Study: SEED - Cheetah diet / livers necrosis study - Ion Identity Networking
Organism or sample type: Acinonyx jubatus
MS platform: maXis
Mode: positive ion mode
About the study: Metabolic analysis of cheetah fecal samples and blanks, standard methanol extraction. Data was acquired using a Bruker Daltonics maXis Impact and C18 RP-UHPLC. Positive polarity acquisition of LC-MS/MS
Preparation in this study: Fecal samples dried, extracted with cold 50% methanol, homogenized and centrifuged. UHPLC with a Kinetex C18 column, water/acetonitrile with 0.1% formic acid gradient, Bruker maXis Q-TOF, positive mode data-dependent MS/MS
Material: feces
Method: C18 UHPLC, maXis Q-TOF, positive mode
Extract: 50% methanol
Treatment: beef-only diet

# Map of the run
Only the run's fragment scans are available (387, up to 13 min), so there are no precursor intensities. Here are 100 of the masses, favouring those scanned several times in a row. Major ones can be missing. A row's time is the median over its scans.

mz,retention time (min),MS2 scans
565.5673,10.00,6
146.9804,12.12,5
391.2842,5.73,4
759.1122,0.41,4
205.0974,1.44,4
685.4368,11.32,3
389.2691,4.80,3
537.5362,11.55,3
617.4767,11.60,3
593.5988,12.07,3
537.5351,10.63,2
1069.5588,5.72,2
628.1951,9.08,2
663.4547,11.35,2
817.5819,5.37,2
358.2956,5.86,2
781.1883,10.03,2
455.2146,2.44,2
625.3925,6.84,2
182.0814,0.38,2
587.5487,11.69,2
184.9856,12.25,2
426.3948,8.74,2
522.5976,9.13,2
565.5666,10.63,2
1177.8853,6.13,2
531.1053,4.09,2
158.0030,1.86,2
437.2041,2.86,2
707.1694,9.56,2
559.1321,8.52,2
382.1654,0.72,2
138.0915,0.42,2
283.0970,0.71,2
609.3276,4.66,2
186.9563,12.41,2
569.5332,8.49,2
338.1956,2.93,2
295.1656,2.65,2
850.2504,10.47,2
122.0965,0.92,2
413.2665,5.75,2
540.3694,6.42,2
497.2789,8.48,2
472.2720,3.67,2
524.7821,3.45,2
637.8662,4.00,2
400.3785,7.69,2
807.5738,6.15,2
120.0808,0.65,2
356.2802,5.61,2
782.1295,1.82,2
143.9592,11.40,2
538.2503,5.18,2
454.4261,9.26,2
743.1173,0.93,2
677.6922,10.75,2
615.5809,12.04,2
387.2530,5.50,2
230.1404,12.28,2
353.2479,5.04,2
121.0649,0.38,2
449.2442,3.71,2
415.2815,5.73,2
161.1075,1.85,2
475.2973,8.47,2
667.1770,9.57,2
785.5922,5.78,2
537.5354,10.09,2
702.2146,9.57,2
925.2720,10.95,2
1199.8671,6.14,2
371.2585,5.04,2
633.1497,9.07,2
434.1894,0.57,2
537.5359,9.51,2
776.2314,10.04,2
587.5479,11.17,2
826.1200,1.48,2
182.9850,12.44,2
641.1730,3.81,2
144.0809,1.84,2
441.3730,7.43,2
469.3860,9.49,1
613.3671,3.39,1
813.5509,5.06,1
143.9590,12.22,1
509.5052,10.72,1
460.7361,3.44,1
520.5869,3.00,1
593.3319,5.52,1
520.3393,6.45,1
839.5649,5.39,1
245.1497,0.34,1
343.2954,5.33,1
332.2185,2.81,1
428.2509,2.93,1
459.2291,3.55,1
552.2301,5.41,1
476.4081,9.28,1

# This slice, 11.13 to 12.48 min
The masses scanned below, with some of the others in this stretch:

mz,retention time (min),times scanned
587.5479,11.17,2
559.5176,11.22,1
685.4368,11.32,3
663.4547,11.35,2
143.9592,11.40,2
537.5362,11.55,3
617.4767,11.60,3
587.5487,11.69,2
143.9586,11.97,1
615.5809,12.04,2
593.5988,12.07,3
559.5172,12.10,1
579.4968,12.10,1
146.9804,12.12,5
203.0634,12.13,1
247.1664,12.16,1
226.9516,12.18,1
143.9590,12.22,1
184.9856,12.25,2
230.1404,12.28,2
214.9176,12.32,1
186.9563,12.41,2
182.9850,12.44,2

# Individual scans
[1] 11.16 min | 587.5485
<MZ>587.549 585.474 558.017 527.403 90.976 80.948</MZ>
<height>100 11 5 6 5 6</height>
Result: Reads as inorganic or metal-containing ion. This scan alone may not settle the call. (p = 0.78)

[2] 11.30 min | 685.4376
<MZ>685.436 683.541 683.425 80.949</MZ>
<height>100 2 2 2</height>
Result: Composition C42H63NaO4P+; not identified further. Another ion of the same compound would help confirm this.

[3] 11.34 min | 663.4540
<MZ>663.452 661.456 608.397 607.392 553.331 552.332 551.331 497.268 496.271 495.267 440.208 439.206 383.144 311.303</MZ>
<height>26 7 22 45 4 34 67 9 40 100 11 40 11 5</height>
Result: Assigned product ions: 607.392 C38H56O4P+, 551.331 C34H48O4P+, 495.267 C30H40O4P+. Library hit: Tris(2,4-di-tert-butylphenyl)phosphate; C42H63O4P; [M+H]+; CC(C)(C)c1ccc(OP(=O)(Oc2ccc(C(C)(C)C)cc2C(C)(C)C)Oc2ccc(C(C)(C)C)cc2C(C)(C)C)c(C(C)(C)C)c1.

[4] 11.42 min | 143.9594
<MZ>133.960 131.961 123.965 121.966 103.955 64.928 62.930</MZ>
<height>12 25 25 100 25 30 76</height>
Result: Reads as inorganic or metal-containing ion. (p = 0.80)

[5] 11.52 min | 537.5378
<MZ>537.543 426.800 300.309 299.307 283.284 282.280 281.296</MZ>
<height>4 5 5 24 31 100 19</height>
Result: Tentatively N-[2-(hexadecanoylamino)ethyl]hexadecanamide, CCCCCCCCCCCCCCCC(=O)NCCNC(=O)CCCCCCCCCCCCCCC or a related isomer (C34H68N2O2, [M+H]+). This scan alone may not settle the call. (p = 0.55)

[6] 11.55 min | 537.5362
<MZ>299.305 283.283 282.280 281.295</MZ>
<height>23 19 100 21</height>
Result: Fragments: 299.305 C18H39N2O+, 282.280 C18H36NO+. Tentatively N-[2-(hexadecanoylamino)ethyl]hexadecanamide, CCCCCCCCCCCCCCCC(=O)NCCNC(=O)CCCCCCCCCCCCCCC or a related isomer (C34H68N2O2, [M+H]+). (p = 0.68)

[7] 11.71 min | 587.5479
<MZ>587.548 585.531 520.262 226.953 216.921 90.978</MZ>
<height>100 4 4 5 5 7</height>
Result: Reads as inorganic or metal-containing ion. (p = 0.65)

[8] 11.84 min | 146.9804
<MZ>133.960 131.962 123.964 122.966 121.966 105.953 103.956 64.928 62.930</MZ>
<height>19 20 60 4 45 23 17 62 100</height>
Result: Reads as inorganic or metal-containing ion. (p = 0.80)

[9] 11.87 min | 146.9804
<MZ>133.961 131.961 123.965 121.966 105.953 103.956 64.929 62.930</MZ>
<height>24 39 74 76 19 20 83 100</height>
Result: Reads as inorganic or metal-containing ion. (p = 0.80)

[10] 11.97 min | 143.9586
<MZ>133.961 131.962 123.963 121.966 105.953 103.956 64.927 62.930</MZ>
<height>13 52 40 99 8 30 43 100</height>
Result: Reads as inorganic or metal-containing ion. (p = 0.80)

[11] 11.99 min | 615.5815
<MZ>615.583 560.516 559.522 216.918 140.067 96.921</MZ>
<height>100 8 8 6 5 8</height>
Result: Reads as inorganic or metal-containing ion. (p = 0.65)

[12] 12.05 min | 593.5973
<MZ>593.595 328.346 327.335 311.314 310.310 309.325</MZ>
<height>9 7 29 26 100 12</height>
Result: Best ion formula, uncertain: C38H77N2O2+. The call may need more than this one scan. (p = 0.70).
Structure candidates for C38H76N2O2 [M+H]+, most likely first: CCCCCCCCCCCCCCCCCC(=O)NCCNC(=O)CCCCCCCCCCCCCCCCC: 0.45 | N-(2-aminoethyl)-N-octadecanoyloctadecanamide, CCCCCCCCCCCCCCCCCC(=O)N(CCN)C(=O)CCCCCCCCCCCCCCCCC: 0.03 | other: 0.52

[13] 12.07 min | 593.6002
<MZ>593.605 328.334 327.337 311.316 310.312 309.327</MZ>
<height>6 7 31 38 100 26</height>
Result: Best ion formula, uncertain: C38H77N2O2+. The call may need more than this one scan.

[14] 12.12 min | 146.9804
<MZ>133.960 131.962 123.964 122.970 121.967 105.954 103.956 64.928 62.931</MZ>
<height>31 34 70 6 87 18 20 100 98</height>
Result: Reads as inorganic or metal-containing ion. (p = 0.80)

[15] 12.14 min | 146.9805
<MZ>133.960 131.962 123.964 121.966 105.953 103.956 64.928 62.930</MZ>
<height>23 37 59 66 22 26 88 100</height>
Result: Reads as inorganic or metal-containing ion. (p = 0.80)

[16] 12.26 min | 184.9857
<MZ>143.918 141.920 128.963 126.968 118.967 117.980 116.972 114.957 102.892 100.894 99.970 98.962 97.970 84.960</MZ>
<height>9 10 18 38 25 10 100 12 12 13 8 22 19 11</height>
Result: Reads as inorganic or metal-containing ion. (p = 0.80)

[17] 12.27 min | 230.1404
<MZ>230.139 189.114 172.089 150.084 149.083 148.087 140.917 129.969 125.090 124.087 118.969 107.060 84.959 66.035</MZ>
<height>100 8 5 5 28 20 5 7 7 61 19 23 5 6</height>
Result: Assigned ions: 189.114 C10H13N4+, 149.083 C7H9N4+, 148.087 C8H10N3+, 124.087 C6H10N3+, 107.060 C6H7N2+. Composition C12H16N5+; not identified further. (p = 1.00) Likely class: Diazines.

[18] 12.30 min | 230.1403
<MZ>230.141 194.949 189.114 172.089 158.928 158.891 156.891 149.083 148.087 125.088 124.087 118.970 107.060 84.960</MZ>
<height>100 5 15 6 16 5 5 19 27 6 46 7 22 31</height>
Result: Best ion formula, uncertain: C12H16N5+. This scan alone may not settle the call. (p = 0.88)

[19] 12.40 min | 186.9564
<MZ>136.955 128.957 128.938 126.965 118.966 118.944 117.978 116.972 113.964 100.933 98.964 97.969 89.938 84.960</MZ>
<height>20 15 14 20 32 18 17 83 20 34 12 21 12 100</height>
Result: Reads as inorganic or metal-containing ion. (p = 0.80)

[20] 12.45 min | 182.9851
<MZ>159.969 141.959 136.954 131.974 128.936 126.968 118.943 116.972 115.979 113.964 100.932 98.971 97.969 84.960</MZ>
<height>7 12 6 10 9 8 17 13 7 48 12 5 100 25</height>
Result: Reads as inorganic or metal-containing ion. (p = 0.80)

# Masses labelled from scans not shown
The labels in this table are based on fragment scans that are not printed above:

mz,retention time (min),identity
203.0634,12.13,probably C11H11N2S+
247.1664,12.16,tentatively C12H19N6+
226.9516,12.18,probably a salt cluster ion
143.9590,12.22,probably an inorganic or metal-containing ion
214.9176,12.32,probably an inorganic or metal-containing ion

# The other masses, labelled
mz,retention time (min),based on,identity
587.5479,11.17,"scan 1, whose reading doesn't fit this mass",not assigned
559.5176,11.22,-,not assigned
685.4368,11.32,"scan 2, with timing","probably [M+Na]+ of the molecule that gives 663.4547 (putatively Tris(2,4-di-tert-butylphenyl)phosphate), usually a lab contaminant"
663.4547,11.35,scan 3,"putatively Tris(2,4-di-tert-butylphenyl)phosphate, C42H63O4P [M+H]+, usually a lab contaminant"
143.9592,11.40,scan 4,probably an inorganic or metal-containing ion
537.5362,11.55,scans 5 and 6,"tentatively N-[2-(hexadecanoylamino)ethyl]hexadecanamide or an isomer, C34H68N2O2 [M+H]+, usually a lab contaminant"
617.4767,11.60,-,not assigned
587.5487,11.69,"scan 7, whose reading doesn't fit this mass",not assigned
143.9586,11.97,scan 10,probably an inorganic or metal-containing ion
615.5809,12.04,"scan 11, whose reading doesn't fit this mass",not assigned
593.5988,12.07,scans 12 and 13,tentatively C38H77N2O2+
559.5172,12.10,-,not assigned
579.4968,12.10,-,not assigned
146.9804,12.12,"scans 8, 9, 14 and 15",probably an inorganic or metal-containing ion
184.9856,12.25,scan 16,probably an inorganic or metal-containing ion
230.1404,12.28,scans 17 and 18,C12H16N5+
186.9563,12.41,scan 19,probably an inorganic or metal-containing ion
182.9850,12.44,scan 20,probably an inorganic or metal-containing ion

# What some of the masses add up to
- At 11.35 min, 2 masses probably come from one molecule, putatively Tris(2,4-di-tert-butylphenyl)phosphate (C42H63O4P), usually a lab contaminant: 663.4547 [M+H]+ and 685.4368 [M+Na]+.